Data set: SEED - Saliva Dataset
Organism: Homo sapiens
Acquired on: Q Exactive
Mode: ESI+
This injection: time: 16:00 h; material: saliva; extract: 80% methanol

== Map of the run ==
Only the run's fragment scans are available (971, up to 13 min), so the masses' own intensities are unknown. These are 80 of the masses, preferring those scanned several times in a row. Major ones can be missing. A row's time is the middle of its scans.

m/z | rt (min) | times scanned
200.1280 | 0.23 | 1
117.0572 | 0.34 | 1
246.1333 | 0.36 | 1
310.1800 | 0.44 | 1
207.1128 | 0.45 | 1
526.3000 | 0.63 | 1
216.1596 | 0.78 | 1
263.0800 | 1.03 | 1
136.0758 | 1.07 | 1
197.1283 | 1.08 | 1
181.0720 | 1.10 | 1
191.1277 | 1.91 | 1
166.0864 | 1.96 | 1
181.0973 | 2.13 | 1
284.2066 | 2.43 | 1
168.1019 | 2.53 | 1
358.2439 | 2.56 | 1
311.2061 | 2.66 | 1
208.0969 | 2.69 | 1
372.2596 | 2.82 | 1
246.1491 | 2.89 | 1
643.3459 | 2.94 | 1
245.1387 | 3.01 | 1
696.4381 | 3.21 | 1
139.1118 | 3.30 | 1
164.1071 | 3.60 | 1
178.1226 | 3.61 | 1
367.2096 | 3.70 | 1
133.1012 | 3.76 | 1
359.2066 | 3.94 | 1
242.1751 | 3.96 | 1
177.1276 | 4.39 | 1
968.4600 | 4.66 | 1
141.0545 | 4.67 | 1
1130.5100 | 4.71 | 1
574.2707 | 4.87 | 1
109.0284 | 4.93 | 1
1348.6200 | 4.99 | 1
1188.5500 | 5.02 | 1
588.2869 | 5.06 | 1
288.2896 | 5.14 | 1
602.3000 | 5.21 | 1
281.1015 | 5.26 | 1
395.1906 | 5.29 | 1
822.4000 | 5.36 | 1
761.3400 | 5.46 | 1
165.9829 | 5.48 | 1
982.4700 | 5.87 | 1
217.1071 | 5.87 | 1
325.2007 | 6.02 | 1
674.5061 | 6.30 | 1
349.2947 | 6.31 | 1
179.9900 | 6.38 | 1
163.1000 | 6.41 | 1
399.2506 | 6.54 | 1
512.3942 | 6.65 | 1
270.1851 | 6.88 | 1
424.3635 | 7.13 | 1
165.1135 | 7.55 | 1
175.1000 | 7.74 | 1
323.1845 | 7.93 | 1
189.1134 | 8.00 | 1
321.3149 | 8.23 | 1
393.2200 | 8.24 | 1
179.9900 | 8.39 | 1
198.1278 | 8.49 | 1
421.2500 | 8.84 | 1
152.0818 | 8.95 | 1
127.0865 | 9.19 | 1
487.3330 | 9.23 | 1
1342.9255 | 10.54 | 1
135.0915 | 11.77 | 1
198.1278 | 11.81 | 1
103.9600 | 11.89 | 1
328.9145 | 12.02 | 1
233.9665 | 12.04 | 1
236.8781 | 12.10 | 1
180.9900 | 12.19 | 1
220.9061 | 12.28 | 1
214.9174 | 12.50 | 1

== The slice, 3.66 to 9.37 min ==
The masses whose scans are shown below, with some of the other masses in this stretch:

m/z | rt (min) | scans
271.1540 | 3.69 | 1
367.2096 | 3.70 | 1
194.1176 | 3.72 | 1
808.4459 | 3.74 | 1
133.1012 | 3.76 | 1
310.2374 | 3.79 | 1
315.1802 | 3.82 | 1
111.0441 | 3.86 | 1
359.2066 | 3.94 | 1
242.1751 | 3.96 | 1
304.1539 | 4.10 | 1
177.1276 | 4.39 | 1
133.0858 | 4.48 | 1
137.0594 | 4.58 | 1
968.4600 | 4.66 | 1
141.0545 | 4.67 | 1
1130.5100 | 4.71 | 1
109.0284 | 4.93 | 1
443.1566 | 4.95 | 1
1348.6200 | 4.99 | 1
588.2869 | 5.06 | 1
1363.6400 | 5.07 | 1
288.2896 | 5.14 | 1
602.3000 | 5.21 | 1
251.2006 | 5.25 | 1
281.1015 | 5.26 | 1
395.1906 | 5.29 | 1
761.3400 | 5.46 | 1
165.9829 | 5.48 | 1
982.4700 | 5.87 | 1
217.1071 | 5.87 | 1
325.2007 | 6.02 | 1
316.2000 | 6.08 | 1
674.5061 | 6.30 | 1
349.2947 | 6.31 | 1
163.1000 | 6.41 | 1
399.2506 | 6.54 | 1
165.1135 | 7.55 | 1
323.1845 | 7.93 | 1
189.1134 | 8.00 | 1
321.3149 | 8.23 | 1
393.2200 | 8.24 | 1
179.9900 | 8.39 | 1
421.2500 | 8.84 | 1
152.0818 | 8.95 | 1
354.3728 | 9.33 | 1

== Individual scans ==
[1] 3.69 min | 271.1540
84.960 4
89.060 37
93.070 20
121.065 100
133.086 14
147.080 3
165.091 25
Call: Likely 2-[2-[2-(2-phenoxyethoxy)ethoxy]ethoxy]ethanol, OCCOCCOCCOCCOc1ccccc1 (C14H22O5, [M+H]+). Confidence 0.77.
Ranked candidates for C14H22O5 [M+H]+: 2-[2-[2-(2-phenoxyethoxy)ethoxy]ethoxy]ethanol, OCCOCCOCCOCCOc1ccccc1 (77%) | not listed (23%)
Assigned peaks: 89.060 = C4H9O2+ (*CCOCCO) | 93.070 = C7H9+ | 121.065 = C8H9O+ (*CCOc1ccccc1) | 133.086 = C6H13O3+ (*CCOCCOCCO) | 165.091 = C10H13O2+ (*CCOCCOc1ccccc1)

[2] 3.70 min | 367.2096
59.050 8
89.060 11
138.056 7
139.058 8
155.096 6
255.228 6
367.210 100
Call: Tentative composition C18H32NaO6+. A better scan would help confirm this.

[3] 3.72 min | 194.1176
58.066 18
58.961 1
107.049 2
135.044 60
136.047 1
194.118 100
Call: [M]+ of C11H16NO2; best candidate, uncertain: (4-carboxyphenyl)methyl-trimethylazanium, C[N+](C)(C)Cc1ccc(C(=O)O)cc1. Confidence 0.58.
Ranked candidates for C11H16NO2 [M]+: (4-carboxyphenyl)methyl-trimethylazanium, C[N+](C)(C)Cc1ccc(C(=O)O)cc1 (58%) | (3-carboxyphenyl)methyl-trimethylazanium, C[N+](C)(C)Cc1cccc(C(=O)O)c1 (6%) | not listed (36%)
Assigned peaks: 58.066 = C3H8N+ | 135.044 = C8H7O2+ | 194.118 = C11H16NO2+ precursor

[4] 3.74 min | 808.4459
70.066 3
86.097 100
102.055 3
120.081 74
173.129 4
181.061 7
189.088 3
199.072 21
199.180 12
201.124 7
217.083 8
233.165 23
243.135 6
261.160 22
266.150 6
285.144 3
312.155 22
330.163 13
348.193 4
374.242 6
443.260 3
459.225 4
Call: Likely formula C38H61N7O12 ([M+H]+, ion C38H62N7O12+). Confidence 0.87.
Assigned peaks: 86.097 = C5H12N+ | 120.081 = C8H10N+ | 181.061 = C8H9N2O3+ | 199.072 = C8H11N2O4+ | 199.180 = C11H23N2O+ | 201.124 = C9H17N2O3+ | 233.165 = C14H21N2O+ | 261.160 = C15H21N2O2+ | 266.150 = C13H20N3O3+ | 312.155 = C14H22N3O5+ | 330.163 = C9H24N5O8+

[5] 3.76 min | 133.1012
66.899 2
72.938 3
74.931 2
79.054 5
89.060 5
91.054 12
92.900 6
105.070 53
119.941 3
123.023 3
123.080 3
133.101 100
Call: The ion is C10H13+. A better scan would help confirm this. Confidence 0.98.
Assigned peaks: 79.054 = C6H7+ | 91.054 = C7H7+ | 105.070 = C8H9+ | 133.101 = C10H13+ precursor

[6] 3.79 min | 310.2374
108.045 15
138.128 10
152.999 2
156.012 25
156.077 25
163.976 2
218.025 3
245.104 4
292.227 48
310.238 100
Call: The ion is C18H32NO3+. A better scan would help confirm this. Confidence 0.97.
Assigned peaks: 108.045 = C6H6NO+ | 138.128 = C9H16N+ | 292.227 = C18H30NO2+ | 310.238 = C18H32NO3+ precursor

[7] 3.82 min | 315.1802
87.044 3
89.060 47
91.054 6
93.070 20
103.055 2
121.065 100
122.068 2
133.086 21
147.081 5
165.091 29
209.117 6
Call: Likely 2-[2-[2-[2-(2-phenoxyethoxy)ethoxy]ethoxy]ethoxy]ethanol, OCCOCCOCCOCCOCCOc1ccccc1 (C16H26O6, [M+H]+). Confidence 0.72.
Ranked candidates for C16H26O6 [M+H]+: 2-[2-[2-[2-(2-phenoxyethoxy)ethoxy]ethoxy]ethoxy]ethanol, OCCOCCOCCOCCOCCOc1ccccc1 (72%) | not listed (28%)
Assigned peaks: 89.060 = C4H9O2+ (*CCOCCO) | 91.054 = C7H7+ | 93.070 = C7H9+ | 121.065 = C8H9O+ (*CCOc1ccccc1) | 133.086 = C6H13O3+ (*CCOCCOCCO) | 147.081 = C10H11O+ | 165.091 = C10H13O2+ (*CCOCCOc1ccccc1) | 209.117 = C12H17O3+ (*CCOCCOCCOc1ccccc1)

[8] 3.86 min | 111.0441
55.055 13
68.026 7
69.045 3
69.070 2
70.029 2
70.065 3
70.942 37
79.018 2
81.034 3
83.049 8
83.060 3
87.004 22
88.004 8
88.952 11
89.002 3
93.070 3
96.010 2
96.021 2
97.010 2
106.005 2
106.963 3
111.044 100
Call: Likely formula C6H6O2 ([M+H]+, ion C6H7O2+).

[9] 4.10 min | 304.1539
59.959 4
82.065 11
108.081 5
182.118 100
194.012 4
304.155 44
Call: [M+H]+ of C17H21NO4; a weak lead is Cocaine, COC(=O)C1C(OC(=O)c2ccccc2)CC2CCC1N2C or something close to it. Confidence 0.52. Likely class: Benzene and substituted derivatives.
Ranked candidates for C17H21NO4 [M+H]+: Cocaine, COC(=O)C1C(OC(=O)c2ccccc2)CC2CCC1N2C (41%) | CCOC(=O)C1C2CCC(CC1OC(=O)c1ccccc1)N2 (23%) | COC(=O)C1CC(OC(=O)c2ccccc2)C2CCC1N2C (12%) | CN1C2CCC1C(COC=O)C(OC(=O)c1ccccc1)C2 (5%) | COC(=O)C1C2CC(CC1OC(=O)c1ccccc1)N(C)C2 (4%) | not listed (15%)
Assigned peaks: 82.065 = C5H8N+ | 108.081 = C7H10N+ | 182.118 = C10H16NO2+ | 304.155 = C17H22NO4+ precursor

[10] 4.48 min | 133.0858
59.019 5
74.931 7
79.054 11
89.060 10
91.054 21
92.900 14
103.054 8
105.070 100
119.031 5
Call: Tentative composition C6H13O3+. This ion alone may not settle the call.

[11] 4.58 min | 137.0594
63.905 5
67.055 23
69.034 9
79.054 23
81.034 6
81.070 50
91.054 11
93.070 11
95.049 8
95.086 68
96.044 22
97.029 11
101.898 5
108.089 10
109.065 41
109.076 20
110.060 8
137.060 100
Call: The ion is C8H9O2+. Confidence 1.00.
Assigned peaks: 67.055 = C5H7+ | 69.034 = C4H5O+ | 79.054 = C6H7+ | 81.034 = C5H5O+ | 81.070 = C6H9+ | 91.054 = C7H7+ | 93.070 = C7H9+ | 95.049 = C6H7O+ | 97.029 = C5H5O2+ | 109.065 = C7H9O+ | 137.060 = C8H9O2+ precursor

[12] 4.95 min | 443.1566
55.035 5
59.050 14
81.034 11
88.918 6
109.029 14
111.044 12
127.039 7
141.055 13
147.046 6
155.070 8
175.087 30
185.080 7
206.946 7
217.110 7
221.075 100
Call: Low-mass fragments fit 155.070 C8H11O3+, 141.055 C7H9O3+, 127.039 C6H7O3+, 111.044 C6H7O2+, 109.029 C6H5O2+, 81.034 C5H5O+, 59.050 C3H7O+.

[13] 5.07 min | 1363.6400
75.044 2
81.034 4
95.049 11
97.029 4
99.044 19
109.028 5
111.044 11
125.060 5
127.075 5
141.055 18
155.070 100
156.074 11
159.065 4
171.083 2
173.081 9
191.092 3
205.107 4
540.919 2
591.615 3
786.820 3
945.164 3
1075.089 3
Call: Low-mass fragments fit 155.070 C8H11O3+, 141.055 C7H9O3+, 111.044 C6H7O2+, 99.044 C5H7O2+, 95.049 C6H7O+.

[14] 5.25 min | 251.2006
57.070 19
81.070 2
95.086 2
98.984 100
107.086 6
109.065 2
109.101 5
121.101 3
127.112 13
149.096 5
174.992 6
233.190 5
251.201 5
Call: The ion is C16H27O2+. Some main peaks are unassigned, so the spectrum may be mixed.

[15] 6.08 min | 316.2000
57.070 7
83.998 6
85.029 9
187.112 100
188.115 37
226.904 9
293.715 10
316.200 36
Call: Low-mass fragments fit 85.029 C4H5O2+, 57.070 C4H9+.

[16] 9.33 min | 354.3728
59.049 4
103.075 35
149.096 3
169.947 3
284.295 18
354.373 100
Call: Tentative composition C23H48NO+.

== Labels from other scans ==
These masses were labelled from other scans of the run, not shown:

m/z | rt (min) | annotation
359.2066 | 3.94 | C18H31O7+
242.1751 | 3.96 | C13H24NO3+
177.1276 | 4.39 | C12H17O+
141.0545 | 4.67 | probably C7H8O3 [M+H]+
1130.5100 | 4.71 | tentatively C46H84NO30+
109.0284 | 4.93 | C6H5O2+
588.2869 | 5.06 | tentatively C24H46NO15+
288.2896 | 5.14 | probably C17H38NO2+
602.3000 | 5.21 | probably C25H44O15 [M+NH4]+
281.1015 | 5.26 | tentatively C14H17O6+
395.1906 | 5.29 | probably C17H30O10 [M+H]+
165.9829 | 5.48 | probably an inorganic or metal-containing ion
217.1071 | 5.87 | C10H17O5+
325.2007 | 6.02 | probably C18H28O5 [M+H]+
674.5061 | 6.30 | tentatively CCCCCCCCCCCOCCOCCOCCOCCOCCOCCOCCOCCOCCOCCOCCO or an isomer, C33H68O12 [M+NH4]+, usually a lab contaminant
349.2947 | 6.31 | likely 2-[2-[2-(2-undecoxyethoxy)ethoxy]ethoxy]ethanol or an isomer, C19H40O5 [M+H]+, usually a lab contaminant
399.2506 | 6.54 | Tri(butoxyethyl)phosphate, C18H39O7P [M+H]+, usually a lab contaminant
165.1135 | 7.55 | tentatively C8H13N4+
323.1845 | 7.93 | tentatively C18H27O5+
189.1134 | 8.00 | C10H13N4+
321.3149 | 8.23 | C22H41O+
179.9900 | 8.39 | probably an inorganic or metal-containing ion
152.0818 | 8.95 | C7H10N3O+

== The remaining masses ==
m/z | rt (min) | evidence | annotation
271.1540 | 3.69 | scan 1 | likely 2-[2-[2-(2-phenoxyethoxy)ethoxy]ethoxy]ethanol, C14H22O5 [M+H]+, usually a lab contaminant
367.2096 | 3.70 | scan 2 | tentatively C18H32NaO6+
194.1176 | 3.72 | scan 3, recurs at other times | tentatively (4-carboxyphenyl)methyl-trimethylazanium, C11H16NO2 [M]+, usually a lab contaminant (perhaps background, or a peak's tail)
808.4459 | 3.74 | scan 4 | probably C38H61N7O12 [M+H]+
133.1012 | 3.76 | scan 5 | probably C10H13+
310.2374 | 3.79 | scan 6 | probably C18H32NO3+
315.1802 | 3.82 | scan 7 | likely 2-[2-[2-[2-(2-phenoxyethoxy)ethoxy]ethoxy]ethoxy]ethanol, C16H26O6 [M+H]+, usually a lab contaminant
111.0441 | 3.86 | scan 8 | probably C6H6O2 [M+H]+
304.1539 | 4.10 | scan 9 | tentatively Cocaine or an isomer, C17H21NO4 [M+H]+
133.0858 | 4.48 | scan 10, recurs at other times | tentatively C6H13O3+ (perhaps background, or a peak's tail)
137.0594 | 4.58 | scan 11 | C8H9O2+
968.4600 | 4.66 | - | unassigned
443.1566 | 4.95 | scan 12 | unassigned
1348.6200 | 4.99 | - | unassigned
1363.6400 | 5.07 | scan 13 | unassigned
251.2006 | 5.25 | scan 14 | probably C16H27O2+ (the spectrum may be mixed)
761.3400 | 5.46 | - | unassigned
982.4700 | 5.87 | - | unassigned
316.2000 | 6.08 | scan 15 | unassigned
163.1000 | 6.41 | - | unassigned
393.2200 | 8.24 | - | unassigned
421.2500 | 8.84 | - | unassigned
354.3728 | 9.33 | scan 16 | tentatively C23H48NO+